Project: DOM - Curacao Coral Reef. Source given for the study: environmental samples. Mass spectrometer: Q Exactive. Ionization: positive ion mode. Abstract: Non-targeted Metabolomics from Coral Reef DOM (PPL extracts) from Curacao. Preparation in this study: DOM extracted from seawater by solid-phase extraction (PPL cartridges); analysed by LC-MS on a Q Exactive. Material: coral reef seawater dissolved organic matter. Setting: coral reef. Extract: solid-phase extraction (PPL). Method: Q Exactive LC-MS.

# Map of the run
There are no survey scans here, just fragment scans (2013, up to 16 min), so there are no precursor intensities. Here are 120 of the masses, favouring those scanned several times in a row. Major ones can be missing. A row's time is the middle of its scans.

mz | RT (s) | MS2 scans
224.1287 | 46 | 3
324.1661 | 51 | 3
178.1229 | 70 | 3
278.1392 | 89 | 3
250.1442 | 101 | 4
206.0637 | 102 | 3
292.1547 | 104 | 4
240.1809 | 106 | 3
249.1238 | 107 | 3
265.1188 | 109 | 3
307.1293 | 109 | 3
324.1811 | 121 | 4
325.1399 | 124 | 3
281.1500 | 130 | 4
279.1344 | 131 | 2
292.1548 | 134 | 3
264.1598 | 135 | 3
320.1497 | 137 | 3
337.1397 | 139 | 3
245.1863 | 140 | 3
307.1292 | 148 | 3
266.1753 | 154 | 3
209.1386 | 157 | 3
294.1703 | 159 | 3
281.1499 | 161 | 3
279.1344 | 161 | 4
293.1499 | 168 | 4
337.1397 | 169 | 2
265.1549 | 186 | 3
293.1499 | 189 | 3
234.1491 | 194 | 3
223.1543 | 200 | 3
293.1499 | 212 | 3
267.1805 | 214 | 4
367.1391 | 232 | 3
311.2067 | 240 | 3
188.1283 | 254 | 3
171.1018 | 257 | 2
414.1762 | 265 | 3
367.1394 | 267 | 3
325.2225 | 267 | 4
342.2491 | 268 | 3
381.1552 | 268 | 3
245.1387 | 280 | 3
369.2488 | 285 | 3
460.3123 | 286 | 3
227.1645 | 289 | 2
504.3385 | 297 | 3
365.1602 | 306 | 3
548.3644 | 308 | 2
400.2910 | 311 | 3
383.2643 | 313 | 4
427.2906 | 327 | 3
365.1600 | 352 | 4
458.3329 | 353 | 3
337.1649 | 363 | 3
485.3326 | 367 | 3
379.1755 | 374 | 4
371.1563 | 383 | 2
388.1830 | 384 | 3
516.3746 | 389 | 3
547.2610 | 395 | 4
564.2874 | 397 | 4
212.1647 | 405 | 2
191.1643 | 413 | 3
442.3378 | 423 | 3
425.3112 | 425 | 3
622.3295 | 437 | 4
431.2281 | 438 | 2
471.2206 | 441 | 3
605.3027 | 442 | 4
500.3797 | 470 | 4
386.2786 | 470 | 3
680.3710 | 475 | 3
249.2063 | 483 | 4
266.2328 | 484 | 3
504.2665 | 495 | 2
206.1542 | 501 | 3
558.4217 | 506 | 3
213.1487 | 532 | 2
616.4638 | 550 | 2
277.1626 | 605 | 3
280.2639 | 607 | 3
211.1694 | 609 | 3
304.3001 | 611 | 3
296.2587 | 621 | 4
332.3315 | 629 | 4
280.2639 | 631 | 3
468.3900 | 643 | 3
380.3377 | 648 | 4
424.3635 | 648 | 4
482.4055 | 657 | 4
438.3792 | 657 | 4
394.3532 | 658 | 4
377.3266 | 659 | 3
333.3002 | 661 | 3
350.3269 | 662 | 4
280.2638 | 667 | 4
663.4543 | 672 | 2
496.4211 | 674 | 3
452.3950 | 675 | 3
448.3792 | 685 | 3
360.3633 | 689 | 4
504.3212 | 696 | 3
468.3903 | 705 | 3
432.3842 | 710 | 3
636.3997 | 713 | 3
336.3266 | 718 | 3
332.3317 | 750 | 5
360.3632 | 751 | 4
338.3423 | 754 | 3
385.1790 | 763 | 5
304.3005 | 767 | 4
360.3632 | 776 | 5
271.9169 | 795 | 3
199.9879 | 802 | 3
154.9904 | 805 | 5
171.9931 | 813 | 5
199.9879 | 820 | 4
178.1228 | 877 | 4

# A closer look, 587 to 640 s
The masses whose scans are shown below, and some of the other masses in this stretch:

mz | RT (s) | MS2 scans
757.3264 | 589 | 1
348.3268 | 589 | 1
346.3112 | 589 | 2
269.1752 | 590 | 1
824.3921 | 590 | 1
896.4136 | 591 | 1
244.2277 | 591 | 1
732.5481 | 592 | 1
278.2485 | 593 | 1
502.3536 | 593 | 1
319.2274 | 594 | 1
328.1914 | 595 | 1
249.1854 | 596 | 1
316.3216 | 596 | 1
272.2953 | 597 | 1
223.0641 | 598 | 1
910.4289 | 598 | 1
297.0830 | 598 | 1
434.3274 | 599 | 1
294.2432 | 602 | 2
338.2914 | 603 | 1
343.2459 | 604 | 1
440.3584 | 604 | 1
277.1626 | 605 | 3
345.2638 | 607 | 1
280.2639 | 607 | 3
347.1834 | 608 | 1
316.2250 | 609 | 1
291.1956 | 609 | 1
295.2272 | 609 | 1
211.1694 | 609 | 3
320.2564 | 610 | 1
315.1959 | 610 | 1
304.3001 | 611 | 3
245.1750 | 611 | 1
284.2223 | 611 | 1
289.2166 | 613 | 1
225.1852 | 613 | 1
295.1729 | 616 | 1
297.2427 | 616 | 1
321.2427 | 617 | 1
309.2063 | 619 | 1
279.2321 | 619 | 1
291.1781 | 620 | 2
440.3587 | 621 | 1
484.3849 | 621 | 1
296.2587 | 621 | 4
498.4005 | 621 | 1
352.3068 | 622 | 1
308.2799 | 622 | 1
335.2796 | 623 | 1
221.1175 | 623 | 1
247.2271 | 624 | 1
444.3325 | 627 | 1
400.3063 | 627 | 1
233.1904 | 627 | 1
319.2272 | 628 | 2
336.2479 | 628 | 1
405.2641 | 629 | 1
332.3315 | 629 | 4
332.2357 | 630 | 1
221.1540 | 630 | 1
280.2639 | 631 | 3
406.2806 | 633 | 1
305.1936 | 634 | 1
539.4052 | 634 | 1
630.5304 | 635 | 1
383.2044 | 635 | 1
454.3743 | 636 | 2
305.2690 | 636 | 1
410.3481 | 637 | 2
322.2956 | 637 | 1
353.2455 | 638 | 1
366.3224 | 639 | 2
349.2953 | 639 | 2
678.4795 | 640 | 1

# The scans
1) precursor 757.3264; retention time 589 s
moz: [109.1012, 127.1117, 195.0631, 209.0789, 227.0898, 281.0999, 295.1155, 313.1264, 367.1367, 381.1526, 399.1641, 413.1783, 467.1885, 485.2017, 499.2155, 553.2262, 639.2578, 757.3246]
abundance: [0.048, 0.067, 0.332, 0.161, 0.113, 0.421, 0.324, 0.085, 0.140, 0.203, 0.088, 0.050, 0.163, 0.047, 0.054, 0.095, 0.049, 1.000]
Likely formula C34H54O17 ([M+Na]+, ion C34H54NaO17+). Class: Carboxylic acids and derivatives. This ion alone may not settle the call.
Assigned peaks:
m/z 757.3246 precursor
m/z 553.2262 C25H38NaO12+
m/z 499.2155 C22H36NaO11+
m/z 485.2017 C23H33O11+
m/z 467.1885 C21H32NaO10+
m/z 413.1783 C18H30NaO9+
m/z 399.1641 C19H27O9+
m/z 381.1526 C17H26NaO8+
m/z 367.1367 C16H24NaO8+
m/z 313.1264 C13H22NaO7+
m/z 295.1155 C13H20NaO6+
m/z 281.0999 C12H18NaO6+
m/z 227.0898 C9H16NaO5+
m/z 209.0789 C9H14NaO4+
m/z 195.0631 C8H12NaO4+
m/z 127.1117 C8H15O+
m/z 109.1012 C8H13+

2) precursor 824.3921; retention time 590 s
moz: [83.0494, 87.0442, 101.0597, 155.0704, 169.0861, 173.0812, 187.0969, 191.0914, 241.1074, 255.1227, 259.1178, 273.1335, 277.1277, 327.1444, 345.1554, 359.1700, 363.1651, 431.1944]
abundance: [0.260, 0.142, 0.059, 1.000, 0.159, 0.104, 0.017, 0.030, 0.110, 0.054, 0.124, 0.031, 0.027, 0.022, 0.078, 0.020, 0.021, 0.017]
Likely formula C37H58O19 ([M+NH4]+, ion C37H62NO19+).
Structure candidates for C37H58O19 [M+NH4]+, most likely first:
COC(=O)CC(C)OC(=O)CC(C)OC(=O)CC(C)OC(=O)CC(C)OC(=O)CC(C)OC(=O)CC(C)OC(=O)CC(C)OC(=O)CC(C)OC(=O)CC(C)O (in silico) (0.11)
none of these (0.89)
Assigned peaks:
m/z 345.1554 C16H25O8+
m/z 259.1178 C12H19O6+
m/z 255.1227 C13H19O5+
m/z 241.1074 C12H17O5+
m/z 173.0812 C8H13O4+
m/z 169.0861 C9H13O3+
m/z 155.0704 C8H11O3+
m/z 101.0597 C5H9O2+
m/z 87.0442 C4H7O2+
m/z 83.0494 C5H7O+

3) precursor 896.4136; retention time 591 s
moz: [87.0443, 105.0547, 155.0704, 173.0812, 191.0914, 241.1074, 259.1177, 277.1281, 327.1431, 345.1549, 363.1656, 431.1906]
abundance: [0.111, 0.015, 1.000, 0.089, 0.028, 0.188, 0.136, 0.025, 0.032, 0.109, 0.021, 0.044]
Likely CC(O)CC(=O)OC(C)CC(=O)OC(C)CC(=O)OC(C)CC(=O)OC(C)CC(=O)OC(C)CC(=O)OC(C)CC(=O)OC(C)CC(=O)OC(C)CC(=O)OC(C)CC(=O)O (C40H62O21, [M+NH4]+). Class: Carboxylic acids and derivatives.
Structure candidates for C40H62O21 [M+NH4]+, most likely first:
CC(O)CC(=O)OC(C)CC(=O)OC(C)CC(=O)OC(C)CC(=O)OC(C)CC(=O)OC(C)CC(=O)OC(C)CC(=O)OC(C)CC(=O)OC(C)CC(=O)OC(C)CC(=O)O (0.71)
none of these (0.29)
Assigned peaks:
m/z 431.1906 C20H31O10+
m/z 345.1549 C16H25O8+
m/z 259.1177 C12H19O6+
m/z 241.1074 C12H17O5+
m/z 173.0812 C8H13O4+
m/z 155.0704 C8H11O3+
m/z 87.0443 C4H7O2+

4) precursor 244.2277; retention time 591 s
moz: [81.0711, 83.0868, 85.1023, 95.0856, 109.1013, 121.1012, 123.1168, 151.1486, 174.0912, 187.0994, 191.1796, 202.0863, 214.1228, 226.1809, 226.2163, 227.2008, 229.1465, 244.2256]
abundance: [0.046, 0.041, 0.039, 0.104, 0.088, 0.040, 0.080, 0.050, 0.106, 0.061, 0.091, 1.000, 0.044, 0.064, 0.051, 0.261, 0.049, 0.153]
The ion is C14H30NO2+. This scan alone may not settle the call.

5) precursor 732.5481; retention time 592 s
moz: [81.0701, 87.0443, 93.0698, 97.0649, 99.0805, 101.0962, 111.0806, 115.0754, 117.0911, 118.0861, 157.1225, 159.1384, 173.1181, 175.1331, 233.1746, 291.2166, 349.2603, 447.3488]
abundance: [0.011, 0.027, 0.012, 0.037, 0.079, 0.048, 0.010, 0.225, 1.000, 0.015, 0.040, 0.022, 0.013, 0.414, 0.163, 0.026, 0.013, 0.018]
Likely PPG (12), CC(O)COC(C)COC(C)COC(C)COC(C)COC(C)COC(C)COC(C)COC(C)COC(C)COC(C)COC(C)CO (C36H74O13, [M+NH4]+). Class: Organooxygen compounds.
Structure candidates for C36H74O13 [M+NH4]+, most likely first:
PPG (12), CC(O)COC(C)COC(C)COC(C)COC(C)COC(C)COC(C)COC(C)COC(C)COC(C)COC(C)COC(C)CO (0.89)
none of these (0.11)
Assigned peaks:
m/z 233.1746 C12H25O4+
m/z 175.1331 C9H19O3+
m/z 157.1225 C9H17O2+
m/z 117.0911 C6H13O2+
m/z 115.0754 C6H11O2+
m/z 101.0962 C6H13O+
m/z 99.0805 C6H11O+

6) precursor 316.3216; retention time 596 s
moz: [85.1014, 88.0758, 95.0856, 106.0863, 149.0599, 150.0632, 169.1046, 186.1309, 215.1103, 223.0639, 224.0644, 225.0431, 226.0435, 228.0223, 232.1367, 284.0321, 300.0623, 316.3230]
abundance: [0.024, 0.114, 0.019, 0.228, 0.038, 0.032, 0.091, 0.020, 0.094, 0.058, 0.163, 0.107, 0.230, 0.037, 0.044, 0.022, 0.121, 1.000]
The ion is C19H42NO2+.

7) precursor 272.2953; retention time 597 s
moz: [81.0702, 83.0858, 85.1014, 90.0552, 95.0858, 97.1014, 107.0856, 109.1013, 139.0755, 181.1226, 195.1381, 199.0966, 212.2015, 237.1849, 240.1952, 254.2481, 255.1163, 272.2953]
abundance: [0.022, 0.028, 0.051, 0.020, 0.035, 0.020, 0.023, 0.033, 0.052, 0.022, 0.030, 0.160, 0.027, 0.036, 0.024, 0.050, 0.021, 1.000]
The ion is C17H38NO+. This scan alone may not settle the call.

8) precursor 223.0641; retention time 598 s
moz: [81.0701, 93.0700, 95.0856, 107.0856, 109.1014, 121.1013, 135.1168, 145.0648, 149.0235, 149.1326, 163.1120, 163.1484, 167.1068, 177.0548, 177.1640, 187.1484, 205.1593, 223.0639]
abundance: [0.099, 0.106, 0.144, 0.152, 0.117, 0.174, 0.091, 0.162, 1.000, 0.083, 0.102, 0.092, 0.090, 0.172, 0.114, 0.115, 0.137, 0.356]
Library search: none. No formula scored well. Small ions: 107.0856 C8H11+, 95.0856 C7H11+, 93.0700 C7H9+, 81.0701 C6H9+.

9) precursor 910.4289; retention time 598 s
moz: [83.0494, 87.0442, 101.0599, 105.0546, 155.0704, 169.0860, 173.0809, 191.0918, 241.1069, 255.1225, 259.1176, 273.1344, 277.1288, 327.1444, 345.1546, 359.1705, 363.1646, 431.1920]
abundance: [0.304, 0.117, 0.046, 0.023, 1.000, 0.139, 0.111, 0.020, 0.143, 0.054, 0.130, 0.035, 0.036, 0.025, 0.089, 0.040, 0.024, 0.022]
Best ion formula, uncertain: C41H68NO21+.
Assigned peaks:
m/z 359.1705 C17H27O8+
m/z 345.1546 C16H25O8+
m/z 259.1176 C12H19O6+
m/z 255.1225 C13H19O5+
m/z 241.1069 C12H17O5+
m/z 173.0809 C8H13O4+
m/z 169.0860 C9H13O3+
m/z 155.0704 C8H11O3+
m/z 101.0599 C5H9O2+
m/z 87.0442 C4H7O2+
m/z 83.0494 C5H7O+

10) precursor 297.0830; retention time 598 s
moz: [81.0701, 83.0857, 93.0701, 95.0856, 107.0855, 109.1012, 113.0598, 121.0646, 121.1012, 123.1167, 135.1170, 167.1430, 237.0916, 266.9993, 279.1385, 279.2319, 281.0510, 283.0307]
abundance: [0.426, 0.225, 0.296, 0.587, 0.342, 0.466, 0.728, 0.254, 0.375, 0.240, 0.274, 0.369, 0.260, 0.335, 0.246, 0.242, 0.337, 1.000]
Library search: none. No formula scored well. Small ions: 121.0646 C8H9O+, 113.0598 C6H9O2+, 107.0855 C8H11+, 95.0856 C7H11+, 93.0701 C7H9+, 83.0857 C6H11+, 81.0701 C6H9+.

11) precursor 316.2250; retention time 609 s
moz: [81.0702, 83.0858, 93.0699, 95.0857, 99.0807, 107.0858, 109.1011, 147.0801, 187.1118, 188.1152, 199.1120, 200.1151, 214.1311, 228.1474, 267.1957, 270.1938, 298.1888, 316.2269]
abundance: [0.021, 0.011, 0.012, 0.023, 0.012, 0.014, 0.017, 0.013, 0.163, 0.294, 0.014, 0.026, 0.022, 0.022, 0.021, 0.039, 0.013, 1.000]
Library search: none. No formula scored well. Small ions: 109.1011 C8H13+, 95.0857 C7H11+, 81.0702 C6H9+.

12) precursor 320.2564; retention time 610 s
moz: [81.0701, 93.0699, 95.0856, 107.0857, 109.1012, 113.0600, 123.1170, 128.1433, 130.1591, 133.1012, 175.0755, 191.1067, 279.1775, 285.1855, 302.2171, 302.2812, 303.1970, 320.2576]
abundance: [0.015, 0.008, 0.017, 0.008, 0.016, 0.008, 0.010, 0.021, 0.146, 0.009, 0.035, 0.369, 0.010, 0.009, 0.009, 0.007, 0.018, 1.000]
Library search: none. No formula scored well. Small ions: 130.1591 C8H20N+, 128.1433 C8H18N+.

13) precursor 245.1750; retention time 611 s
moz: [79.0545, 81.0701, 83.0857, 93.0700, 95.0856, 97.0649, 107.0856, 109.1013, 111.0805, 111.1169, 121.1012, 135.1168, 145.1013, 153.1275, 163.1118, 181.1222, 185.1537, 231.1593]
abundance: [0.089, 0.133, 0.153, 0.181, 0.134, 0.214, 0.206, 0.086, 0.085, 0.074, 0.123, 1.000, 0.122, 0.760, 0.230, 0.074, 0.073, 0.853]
Likely formula C13H24O4 ([M+H]+, ion C13H25O4+). Class: Fatty Acyls.
Structure candidates for C13H24O4 [M+H]+, most likely first:
Dimethyl undecanedioate, COC(=O)CCCCCCCCCC(=O)OC (0.14)
12-methoxy-12-oxododecanoic acid, COC(=O)CCCCCCCCCCC(=O)O (0.04)
none of these (0.82)
Assigned peaks:
m/z 231.1593 C12H23O4+ loss of CH2
m/z 185.1537 C11H21O2+ loss of C2H4O2
m/z 181.1222 C11H17O2+
m/z 163.1118 C11H15O+
m/z 153.1275 C10H17O+ loss of C3H8O3
m/z 145.1013 C11H13+
m/z 135.1168 C10H15+
m/z 121.1012 C9H13+
m/z 111.1169 C8H15+ loss of C5H10O4
m/z 111.0805 C7H11O+ loss of C6H14O3
m/z 109.1013 C8H13+ loss of C5H12O4
m/z 107.0856 C8H11+
m/z 97.0649 C6H9O+ loss of C7H16O3
m/z 95.0856 C7H11+ loss of C6H14O4
m/z 93.0700 C7H9+
m/z 83.0857 C6H11+ loss of C7H14O4
m/z 81.0701 C6H9+ loss of C7H16O4
m/z 79.0545 C6H7+

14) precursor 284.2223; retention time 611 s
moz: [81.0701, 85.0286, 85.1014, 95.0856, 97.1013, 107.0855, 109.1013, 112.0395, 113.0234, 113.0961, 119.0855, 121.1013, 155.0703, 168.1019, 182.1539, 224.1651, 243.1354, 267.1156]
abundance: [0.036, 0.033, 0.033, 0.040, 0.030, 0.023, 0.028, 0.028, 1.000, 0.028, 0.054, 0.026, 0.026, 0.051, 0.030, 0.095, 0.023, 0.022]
Best ion formula, uncertain: C16H30NO3+.
Assigned peaks:
m/z 224.1651 C13H22NO2+ loss of C3H8O
m/z 168.1019 C9H14NO2+ loss of C7H16O
m/z 119.0855 C9H11+
m/z 113.0234 C5H5O3+ loss of C11H25N
m/z 95.0856 C7H11+ loss of C9H19NO3

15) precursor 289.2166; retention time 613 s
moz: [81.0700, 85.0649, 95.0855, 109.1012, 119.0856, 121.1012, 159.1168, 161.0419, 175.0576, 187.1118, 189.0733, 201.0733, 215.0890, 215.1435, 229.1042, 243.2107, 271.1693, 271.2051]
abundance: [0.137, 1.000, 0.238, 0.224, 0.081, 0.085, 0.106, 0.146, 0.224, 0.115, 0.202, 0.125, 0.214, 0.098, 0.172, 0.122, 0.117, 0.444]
The ion is C19H29O2+.
Assigned peaks:
m/z 271.2051 C19H27O+ loss of H2O
m/z 243.2107 C18H27+ loss of CH2O2
m/z 215.1435 C15H19O+ loss of C4H10O
m/z 187.1118 C13H15O+ loss of C6H14O
m/z 159.1168 C12H15+ loss of C7H14O2
m/z 121.1012 C9H13+ loss of C10H16O2
m/z 119.0856 C9H11+ loss of C10H18O2
m/z 109.1012 C8H13+ loss of C11H16O2
m/z 95.0855 C7H11+ loss of C12H18O2
m/z 85.0649 C5H9O+
m/z 81.0700 C6H9+

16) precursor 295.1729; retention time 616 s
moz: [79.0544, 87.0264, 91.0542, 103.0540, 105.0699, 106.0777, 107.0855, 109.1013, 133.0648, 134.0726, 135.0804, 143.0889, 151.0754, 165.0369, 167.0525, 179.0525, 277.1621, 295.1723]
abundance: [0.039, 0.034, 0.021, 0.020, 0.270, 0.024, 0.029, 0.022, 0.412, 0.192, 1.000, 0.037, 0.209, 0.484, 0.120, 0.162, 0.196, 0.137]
Best ion formula, uncertain: C17H27O2S+.
Assigned peaks:
m/z 295.1723 precursor
m/z 277.1621 C17H25OS+ loss of H2O
m/z 179.0525 C10H11OS+ loss of C7H16O
m/z 167.0525 C9H11OS+ loss of C8H16O
m/z 165.0369 C9H9OS+ loss of C8H18O
m/z 151.0754 C9H11O2+ loss of C8H16S
m/z 135.0804 C9H11O+ loss of C8H16OS
m/z 134.0726 C9H10O+•
m/z 133.0648 C9H9O+ loss of C8H18OS
m/z 105.0699 C8H9+ loss of C9H18O2S

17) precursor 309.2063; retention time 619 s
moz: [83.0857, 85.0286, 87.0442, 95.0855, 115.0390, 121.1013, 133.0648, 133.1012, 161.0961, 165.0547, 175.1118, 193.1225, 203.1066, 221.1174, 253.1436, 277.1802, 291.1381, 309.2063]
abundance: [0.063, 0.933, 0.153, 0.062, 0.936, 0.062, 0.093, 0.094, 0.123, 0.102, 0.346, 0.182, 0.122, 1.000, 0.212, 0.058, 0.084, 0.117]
Likely formula C18H28O4 ([M+H]+, ion C18H29O4+).
Assigned peaks:
m/z 309.2063 precursor
m/z 277.1802 C17H25O3+ loss of CH4O
m/z 253.1436 C14H21O4+ loss of C4H8
m/z 221.1174 C13H17O3+ loss of C5H12O
m/z 193.1225 C12H17O2+ loss of C6H12O2
m/z 175.1118 C12H15O+ loss of C6H14O3
m/z 165.0547 C9H9O3+ loss of C9H20O
m/z 161.0961 C11H13O+ loss of C7H16O3
m/z 133.1012 C10H13+ loss of C8H16O4
m/z 133.0648 C9H9O+ loss of C9H20O3
m/z 121.1013 C9H13+ loss of C9H16O4
m/z 115.0390 C5H7O3+ loss of C13H22O
m/z 95.0855 C7H11+
m/z 87.0442 C4H7O2+
m/z 85.0286 C4H5O2+
m/z 83.0857 C6H11+

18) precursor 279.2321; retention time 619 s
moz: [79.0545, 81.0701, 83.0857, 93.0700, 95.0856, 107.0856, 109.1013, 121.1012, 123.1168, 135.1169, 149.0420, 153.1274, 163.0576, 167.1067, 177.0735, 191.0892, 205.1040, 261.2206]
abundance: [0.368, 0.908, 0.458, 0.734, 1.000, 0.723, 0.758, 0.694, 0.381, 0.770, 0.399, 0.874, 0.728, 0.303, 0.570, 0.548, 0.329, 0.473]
The ion is C18H31O2+. Class: Fatty Acyls.
Assigned peaks:
m/z 261.2206 C18H29O+ loss of H2O
m/z 167.1067 C10H15O2+ loss of C8H16
m/z 153.1274 C10H17O+ loss of C8H14O
m/z 135.1169 C10H15+ loss of C8H16O2
m/z 123.1168 C9H15+ loss of C9H16O2
m/z 121.1012 C9H13+ loss of C9H18O2
m/z 109.1013 C8H13+ loss of C10H18O2
m/z 107.0856 C8H11+ loss of C10H20O2
m/z 95.0856 C7H11+ loss of C11H20O2
m/z 93.0700 C7H9+ loss of C11H22O2
m/z 83.0857 C6H11+ loss of C12H20O2
m/z 81.0701 C6H9+ loss of C12H22O2
m/z 79.0545 C6H7+

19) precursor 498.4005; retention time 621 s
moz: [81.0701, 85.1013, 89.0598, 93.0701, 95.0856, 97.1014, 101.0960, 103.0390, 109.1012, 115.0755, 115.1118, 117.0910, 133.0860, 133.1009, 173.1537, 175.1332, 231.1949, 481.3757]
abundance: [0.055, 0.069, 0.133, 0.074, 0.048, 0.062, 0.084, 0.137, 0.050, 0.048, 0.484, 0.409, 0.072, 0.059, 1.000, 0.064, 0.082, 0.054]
Likely formula C25H52O8 ([M+NH4]+, ion C25H56NO8+).
Structure candidates for C25H52O8 [M+NH4]+, most likely first:
CCCCOCC(C)OCC(C)OCC(C)OCC(C)OCC(C)OCC(C)OCC(C)O (0.30)
CC(C)COC(C)COC(C)COC(C)COC(C)COC(C)COC(C)COC(C)CO (0.05)
CCCCOC(C)COC(C)COC(C)COC(C)COC(C)COC(C)COC(C)CO (0.04)
none of these (0.61)
Assigned peaks:
m/z 231.1949 C13H27O3+
m/z 175.1332 C9H19O3+
m/z 173.1537 C10H21O2+
m/z 133.1009 C10H13+
m/z 133.0860 C6H13O3+
m/z 117.0910 C6H13O2+
m/z 115.1118 C7H15O+
m/z 115.0755 C6H11O2+
m/z 109.1012 C8H13+
m/z 103.0390 C4H7O3+
m/z 101.0960 C6H13O+
m/z 97.1014 C7H13+
m/z 95.0856 C7H11+
m/z 93.0701 C7H9+
m/z 89.0598 C4H9O2+
m/z 85.1013 C6H13+
m/z 81.0701 C6H9+

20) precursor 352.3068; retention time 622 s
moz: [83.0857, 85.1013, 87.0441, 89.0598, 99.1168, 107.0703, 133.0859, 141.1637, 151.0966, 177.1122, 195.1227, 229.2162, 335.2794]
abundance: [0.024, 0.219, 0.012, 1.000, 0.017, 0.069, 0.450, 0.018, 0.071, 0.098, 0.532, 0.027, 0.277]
Likely formula C18H38O5 ([M+NH4]+, ion C18H42NO5+). Class: Organooxygen compounds.
Structure candidates for C18H38O5 [M+NH4]+, most likely first:
2-[2-[2-(2-decoxyethoxy)ethoxy]ethoxy]ethanol, CCCCCCCCCCOCCOCCOCCOCCO (0.37)
2-[2-[2-[2-(8-methylnonoxy)ethoxy]ethoxy]ethoxy]ethanol, CC(C)CCCCCCCOCCOCCOCCOCCO (0.05)
none of these (0.58)
Assigned peaks:
m/z 335.2794 C18H39O5+ loss of NH3
m/z 195.1227 C8H19O5+ loss of C10H23N
m/z 151.0966 C6H15O4+
m/z 107.0703 C4H11O3+
m/z 85.1013 C6H13+

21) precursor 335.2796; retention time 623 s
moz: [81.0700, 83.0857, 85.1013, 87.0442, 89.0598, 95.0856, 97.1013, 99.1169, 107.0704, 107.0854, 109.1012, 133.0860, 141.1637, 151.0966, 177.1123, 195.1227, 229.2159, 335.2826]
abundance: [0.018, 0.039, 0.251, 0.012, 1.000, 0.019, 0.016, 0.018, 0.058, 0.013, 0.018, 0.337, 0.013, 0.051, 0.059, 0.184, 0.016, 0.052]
Comes out with scan 20, and the two masses fit one molecule, C18H38O5, as [M+NH4]+ there and [M+H]+ here. That would make the ion C18H39O5+.
Assigned peaks:
m/z 335.2826 precursor
m/z 229.2159 C14H29O2+ loss of C4H10O3
m/z 195.1227 C8H19O5+ loss of C10H20
m/z 151.0966 C6H15O4+ loss of C12H24O
m/z 141.1637 C10H21+ loss of C8H18O5
m/z 107.0704 C4H11O3+
m/z 87.0442 C4H7O2+
m/z 83.0857 C6H11+

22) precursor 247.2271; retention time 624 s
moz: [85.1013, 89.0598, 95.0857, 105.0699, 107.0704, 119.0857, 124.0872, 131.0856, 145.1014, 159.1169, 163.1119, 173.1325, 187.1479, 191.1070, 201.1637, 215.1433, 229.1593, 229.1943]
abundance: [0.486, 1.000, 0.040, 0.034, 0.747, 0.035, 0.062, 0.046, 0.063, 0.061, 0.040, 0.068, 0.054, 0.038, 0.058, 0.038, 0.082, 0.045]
Likely formula C14H30O3 ([M+H]+, ion C14H31O3+).
Structure candidates for C14H30O3 [M+H]+, most likely first:
2-(2-decoxyethoxy)ethanol, CCCCCCCCCCOCCOCCO (0.37)
none of these (0.63)
Assigned peaks:
m/z 107.0704 C4H11O3+ loss of C10H20
m/z 95.0857 C7H11+
m/z 85.1013 C6H13+ loss of C8H18O3

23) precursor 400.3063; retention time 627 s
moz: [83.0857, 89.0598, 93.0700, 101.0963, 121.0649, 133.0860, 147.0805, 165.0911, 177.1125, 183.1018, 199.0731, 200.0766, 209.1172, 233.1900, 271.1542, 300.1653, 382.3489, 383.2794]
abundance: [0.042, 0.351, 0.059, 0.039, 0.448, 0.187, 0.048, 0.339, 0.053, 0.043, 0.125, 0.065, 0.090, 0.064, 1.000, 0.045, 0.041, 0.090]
The ion is C22H42NO5+.
Assigned peaks:
m/z 383.2794 C22H39O5+ loss of NH3
m/z 271.1542 C14H23O5+ loss of C8H19N
m/z 209.1172 C12H17O3+
m/z 183.1018 C10H15O3+
m/z 165.0911 C10H13O2+
m/z 147.0805 C10H11O+
m/z 121.0649 C8H9O+
m/z 93.0700 C7H9+
m/z 83.0857 C6H11+

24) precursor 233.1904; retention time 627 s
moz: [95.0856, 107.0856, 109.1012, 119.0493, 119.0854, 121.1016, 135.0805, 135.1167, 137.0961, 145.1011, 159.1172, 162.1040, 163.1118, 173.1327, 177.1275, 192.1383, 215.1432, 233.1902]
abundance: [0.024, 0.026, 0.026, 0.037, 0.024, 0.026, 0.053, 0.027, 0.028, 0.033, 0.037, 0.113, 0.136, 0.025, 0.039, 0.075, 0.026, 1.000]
The ion is C16H25O+.
Assigned peaks:
m/z 233.1902 precursor
m/z 177.1275 C12H17O+ loss of C4H8
m/z 173.1327 C13H17+ loss of C3H8O
m/z 163.1118 C11H15O+ loss of C5H10
m/z 162.1040 C11H14O+•
m/z 159.1172 C12H15+ loss of C4H10O
m/z 145.1011 C11H13+ loss of C5H12O
m/z 137.0961 C9H13O+ loss of C7H12
m/z 135.1167 C10H15+ loss of C6H10O
m/z 135.0805 C9H11O+ loss of C7H14
m/z 121.1016 C9H13+ loss of C7H12O
m/z 119.0854 C9H11+ loss of C7H14O
m/z 119.0493 C8H7O+ loss of C8H18
m/z 109.1012 C8H13+ loss of C8H12O
m/z 107.0856 C8H11+ loss of C8H14O
m/z 95.0856 C7H11+ loss of C9H14O

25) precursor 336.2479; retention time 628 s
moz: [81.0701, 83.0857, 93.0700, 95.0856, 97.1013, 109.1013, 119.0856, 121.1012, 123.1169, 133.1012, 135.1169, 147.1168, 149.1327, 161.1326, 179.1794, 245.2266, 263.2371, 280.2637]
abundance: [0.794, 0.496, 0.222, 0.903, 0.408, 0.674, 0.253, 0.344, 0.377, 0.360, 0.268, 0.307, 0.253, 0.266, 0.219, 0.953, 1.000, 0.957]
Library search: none. No formula scored well. Small ions: 161.1326 C12H17+, 149.1327 C11H17+, 147.1168 C11H15+, 135.1169 C10H15+, 133.1012 C10H13+, 123.1169 C9H15+, 121.1012 C9H13+, 119.0856 C9H11+, 109.1013 C8H13+, 97.1013 C7H13+, 95.0856 C7H11+, 93.0700 C7H9+, 83.0857 C6H11+, 81.0701 C6H9+.

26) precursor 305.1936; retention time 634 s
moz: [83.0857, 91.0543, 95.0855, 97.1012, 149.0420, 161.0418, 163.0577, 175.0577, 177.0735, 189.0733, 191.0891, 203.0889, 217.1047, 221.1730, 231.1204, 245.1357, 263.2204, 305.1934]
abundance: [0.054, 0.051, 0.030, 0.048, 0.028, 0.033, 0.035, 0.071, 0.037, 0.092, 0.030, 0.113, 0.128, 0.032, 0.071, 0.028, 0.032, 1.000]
Best ion formula, uncertain: C19H29OS+.
Assigned peaks:
m/z 305.1934 precursor
m/z 245.1357 C16H21S+ loss of C3H8O
m/z 231.1204 C15H19S+ loss of C4H10O
m/z 217.1047 C14H17S+ loss of C5H12O
m/z 203.0889 C13H15S+ loss of C6H14O
m/z 191.0891 C12H15S+ loss of C7H14O
m/z 189.0733 C12H13S+ loss of C7H16O
m/z 177.0735 C11H13S+ loss of C8H16O
m/z 175.0577 C11H11S+ loss of C8H18O
m/z 163.0577 C10H11S+ loss of C9H18O
m/z 161.0418 C10H9S+ loss of C9H20O
m/z 149.0420 C9H9S+ loss of C10H20O
m/z 97.1012 C7H13+
m/z 95.0855 C7H11+
m/z 91.0543 C7H7+
m/z 83.0857 C6H11+

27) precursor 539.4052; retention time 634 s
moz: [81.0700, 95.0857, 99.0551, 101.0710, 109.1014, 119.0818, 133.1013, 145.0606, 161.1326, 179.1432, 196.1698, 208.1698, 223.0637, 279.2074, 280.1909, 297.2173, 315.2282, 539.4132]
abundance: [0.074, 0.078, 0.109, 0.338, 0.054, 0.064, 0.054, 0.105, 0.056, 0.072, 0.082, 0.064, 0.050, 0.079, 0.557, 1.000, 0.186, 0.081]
Likely formula C30H54N2O6 ([M+H]+, ion C30H55N2O6+).
Assigned peaks:
m/z 315.2282 C16H31N2O4+
m/z 297.2173 C16H29N2O3+
m/z 280.1909 C16H26NO3+
m/z 279.2074 C16H27N2O2+
m/z 208.1698 C13H22NO+
m/z 196.1698 C12H22NO+
m/z 179.1432 C12H19O+
m/z 161.1326 C12H17+
m/z 145.0606 C5H9N2O3+
m/z 133.1013 C10H13+
m/z 119.0818 C4H11N2O2+
m/z 109.1014 C8H13+
m/z 101.0710 C4H9N2O+
m/z 99.0551 C4H7N2O+
m/z 95.0857 C7H11+
m/z 81.0700 C6H9+

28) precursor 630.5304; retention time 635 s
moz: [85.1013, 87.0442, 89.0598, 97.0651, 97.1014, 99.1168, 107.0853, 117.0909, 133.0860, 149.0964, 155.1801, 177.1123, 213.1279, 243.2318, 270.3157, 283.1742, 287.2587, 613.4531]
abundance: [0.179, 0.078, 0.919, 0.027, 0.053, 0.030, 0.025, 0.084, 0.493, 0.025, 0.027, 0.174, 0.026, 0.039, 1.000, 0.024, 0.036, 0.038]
Best ion formula, uncertain: C36H72NO7+.
Assigned peaks:
m/z 270.3157 C18H40N+
m/z 117.0909 C6H13O2+
m/z 97.1014 C7H13+
m/z 87.0442 C4H7O2+
m/z 85.1013 C6H13+

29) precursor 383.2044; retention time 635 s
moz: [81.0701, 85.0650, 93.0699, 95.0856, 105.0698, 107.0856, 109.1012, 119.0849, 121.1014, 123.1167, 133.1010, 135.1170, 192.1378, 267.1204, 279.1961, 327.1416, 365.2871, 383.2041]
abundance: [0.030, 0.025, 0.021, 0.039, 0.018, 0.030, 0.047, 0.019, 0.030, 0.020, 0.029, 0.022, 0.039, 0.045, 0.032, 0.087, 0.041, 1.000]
[M+Na]+ of C18H32O7: Tributyl citrate, CCCCOC(=O)CC(O)(CC(=O)OCCCC)C(=O)OCCCC, or an isomer much like it. Class: Carboxylic acids and derivatives. This ion alone may not settle the call.
Assigned peaks:
m/z 383.2041 precursor
m/z 327.1416 C14H24NaO7+ loss of C4H8
m/z 279.1961 C17H27O3+
m/z 267.1204 C12H20NaO5+ loss of C6H12O2
m/z 135.1170 C10H15+
m/z 133.1010 C10H13+
m/z 123.1167 C9H15+
m/z 121.1014 C9H13+
m/z 119.0849 C9H11+
m/z 109.1012 C8H13+
m/z 107.0856 C8H11+
m/z 105.0698 C8H9+
m/z 95.0856 C7H11+
m/z 93.0699 C7H9+
m/z 85.0650 C5H9O+
m/z 81.0701 C6H9+

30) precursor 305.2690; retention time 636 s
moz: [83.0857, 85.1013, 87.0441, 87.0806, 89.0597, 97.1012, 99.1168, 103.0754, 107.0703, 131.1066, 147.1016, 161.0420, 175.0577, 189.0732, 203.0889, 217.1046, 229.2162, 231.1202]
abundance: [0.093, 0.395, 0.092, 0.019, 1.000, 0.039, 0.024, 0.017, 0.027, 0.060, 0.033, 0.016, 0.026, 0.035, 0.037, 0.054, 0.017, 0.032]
Likely formula C17H36O4 ([M+H]+, ion C17H37O4+). Class: Organooxygen compounds.
Structure candidates for C17H36O4 [M+H]+, most likely first:
CCCCCCCCCCOCCOCCOCC(C)O (in silico) (0.17)
CCCCCCCCCCOCCOCCOCCCO (in silico) (0.03)
none of these (0.80)
Assigned peaks:
m/z 131.1066 C7H15O2+ loss of C10H22O2
m/z 87.0441 C4H7O2+
m/z 85.1013 C6H13+
m/z 83.0857 C6H11+

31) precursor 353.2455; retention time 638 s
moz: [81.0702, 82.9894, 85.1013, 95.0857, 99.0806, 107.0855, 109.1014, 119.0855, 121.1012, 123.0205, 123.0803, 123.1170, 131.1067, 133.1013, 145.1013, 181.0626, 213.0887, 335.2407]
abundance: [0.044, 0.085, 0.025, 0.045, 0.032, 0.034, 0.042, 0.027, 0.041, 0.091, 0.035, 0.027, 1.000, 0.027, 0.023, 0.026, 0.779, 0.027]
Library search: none. Ranked ion formulas (unconfirmed): C17H38O5P+ 0.16. Small ions: 131.1067 C7H15O2+.

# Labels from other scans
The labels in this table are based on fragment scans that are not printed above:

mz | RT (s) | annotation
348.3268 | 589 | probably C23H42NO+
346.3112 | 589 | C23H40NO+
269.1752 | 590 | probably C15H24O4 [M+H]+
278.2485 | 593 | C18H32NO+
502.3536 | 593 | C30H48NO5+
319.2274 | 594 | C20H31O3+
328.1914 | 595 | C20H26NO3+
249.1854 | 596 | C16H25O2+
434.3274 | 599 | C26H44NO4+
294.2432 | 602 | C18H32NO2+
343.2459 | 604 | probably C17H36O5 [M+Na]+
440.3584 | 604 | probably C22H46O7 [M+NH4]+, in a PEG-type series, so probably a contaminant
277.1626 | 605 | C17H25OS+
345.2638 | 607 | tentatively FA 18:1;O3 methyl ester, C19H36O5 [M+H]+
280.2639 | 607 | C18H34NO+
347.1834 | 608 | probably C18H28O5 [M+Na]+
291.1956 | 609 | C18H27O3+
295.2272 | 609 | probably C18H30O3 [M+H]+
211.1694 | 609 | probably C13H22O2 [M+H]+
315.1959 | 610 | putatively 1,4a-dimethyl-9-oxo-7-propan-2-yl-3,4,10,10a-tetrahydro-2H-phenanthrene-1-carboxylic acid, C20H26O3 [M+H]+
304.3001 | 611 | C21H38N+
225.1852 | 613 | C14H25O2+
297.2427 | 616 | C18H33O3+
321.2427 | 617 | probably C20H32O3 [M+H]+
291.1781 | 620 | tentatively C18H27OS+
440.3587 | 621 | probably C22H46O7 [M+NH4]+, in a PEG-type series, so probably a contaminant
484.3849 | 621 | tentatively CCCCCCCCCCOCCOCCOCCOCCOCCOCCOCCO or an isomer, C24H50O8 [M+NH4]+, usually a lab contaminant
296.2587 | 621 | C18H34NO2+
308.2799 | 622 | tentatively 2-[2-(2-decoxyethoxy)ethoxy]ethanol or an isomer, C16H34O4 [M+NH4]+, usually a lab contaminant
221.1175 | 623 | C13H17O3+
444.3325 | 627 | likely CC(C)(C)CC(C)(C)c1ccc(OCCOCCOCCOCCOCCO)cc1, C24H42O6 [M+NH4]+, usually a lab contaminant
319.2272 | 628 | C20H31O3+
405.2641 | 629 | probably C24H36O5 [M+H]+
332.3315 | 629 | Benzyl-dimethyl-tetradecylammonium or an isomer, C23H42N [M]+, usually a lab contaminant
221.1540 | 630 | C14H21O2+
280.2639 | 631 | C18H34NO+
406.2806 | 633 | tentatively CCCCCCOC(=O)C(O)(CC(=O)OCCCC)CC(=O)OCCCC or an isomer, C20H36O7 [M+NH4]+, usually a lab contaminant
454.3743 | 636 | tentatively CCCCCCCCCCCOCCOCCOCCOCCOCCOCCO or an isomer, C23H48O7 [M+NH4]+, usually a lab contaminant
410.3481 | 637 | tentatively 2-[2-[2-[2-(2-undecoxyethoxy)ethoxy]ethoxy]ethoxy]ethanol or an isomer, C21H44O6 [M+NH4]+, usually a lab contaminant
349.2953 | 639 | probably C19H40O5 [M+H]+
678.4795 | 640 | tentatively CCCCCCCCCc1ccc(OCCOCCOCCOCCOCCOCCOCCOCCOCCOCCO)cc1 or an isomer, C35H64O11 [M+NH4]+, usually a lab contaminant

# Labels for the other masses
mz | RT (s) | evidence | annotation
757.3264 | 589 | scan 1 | probably C34H54O17 [M+Na]+
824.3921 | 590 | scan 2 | probably C37H58O19 [M+NH4]+
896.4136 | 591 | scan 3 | likely CC(O)CC(=O)OC(C)CC(=O)OC(C)CC(=O)OC(C)CC(=O)OC(C)CC(=O)OC(C)CC(=O)OC(C)CC(=O)OC(C)CC(=O)OC(C)CC(=O)OC(C)CC(=O)O, C40H62O21 [M+NH4]+
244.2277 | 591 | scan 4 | probably C14H30NO2+
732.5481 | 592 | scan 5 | likely PPG (12), C36H74O13 [M+NH4]+, usually a lab contaminant
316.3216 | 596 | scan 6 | probably C19H42NO2+
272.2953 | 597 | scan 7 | probably C17H38NO+
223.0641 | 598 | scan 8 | unlabelled
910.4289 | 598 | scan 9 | tentatively C41H68NO21+
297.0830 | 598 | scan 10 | unlabelled
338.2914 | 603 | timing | probably [M+NH4]+ of the molecule that gives 343.2459 (C17H36O5)
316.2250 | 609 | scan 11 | unlabelled
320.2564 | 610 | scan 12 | unlabelled
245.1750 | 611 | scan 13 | probably C13H24O4 [M+H]+
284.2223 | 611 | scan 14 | tentatively C16H30NO3+
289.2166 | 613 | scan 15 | C19H29O2+
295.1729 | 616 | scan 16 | tentatively C17H27O2S+
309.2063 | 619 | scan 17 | probably C18H28O4 [M+H]+
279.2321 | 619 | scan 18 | C18H31O2+
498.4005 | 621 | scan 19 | probably C25H52O8 [M+NH4]+, in a PEG-type series, so probably a contaminant
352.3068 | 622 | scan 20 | probably C18H38O5 [M+NH4]+, in a PEG-type series, so probably a contaminant
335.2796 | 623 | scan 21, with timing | probably [M+H]+ of the molecule that gives 352.3068 (C18H38O5), in a PEG-type series, so probably a contaminant
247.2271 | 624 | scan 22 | probably C14H30O3 [M+H]+
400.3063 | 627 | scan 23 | C22H42NO5+, in a PEG-type series, so probably a contaminant
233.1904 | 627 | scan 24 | C16H25O+
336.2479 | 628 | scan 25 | unlabelled
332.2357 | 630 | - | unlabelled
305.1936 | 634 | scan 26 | tentatively C19H29OS+
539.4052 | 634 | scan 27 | probably C30H54N2O6 [M+H]+
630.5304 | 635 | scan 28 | tentatively C36H72NO7+
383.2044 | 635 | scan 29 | likely Tributyl citrate or an isomer, C18H32O7 [M+Na]+, usually a lab contaminant
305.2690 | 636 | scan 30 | probably C17H36O4 [M+H]+
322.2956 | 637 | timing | probably [M+NH4]+ of the molecule that gives 305.2690 (C17H36O4)
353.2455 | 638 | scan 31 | unlabelled
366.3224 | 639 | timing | probably [M+NH4]+ of the molecule that gives 349.2953 (C19H40O5)

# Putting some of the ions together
- At 604 s, 2 masses probably come from one molecule, C17H36O5: 343.2459 [M+Na]+ and 338.2914 [M+NH4]+.
- At 622 s, 2 masses probably come from one molecule, C18H38O5, in a PEG-type series, so probably a contaminant: 352.3068 [M+NH4]+ and 335.2796 [M+H]+.
- At 636 s, 2 masses probably come from one molecule, C17H36O4: 305.2690 [M+H]+ and 322.2956 [M+NH4]+.
- At 639 s, 2 masses probably come from one molecule, C19H40O5: 349.2953 [M+H]+ and 366.3224 [M+NH4]+.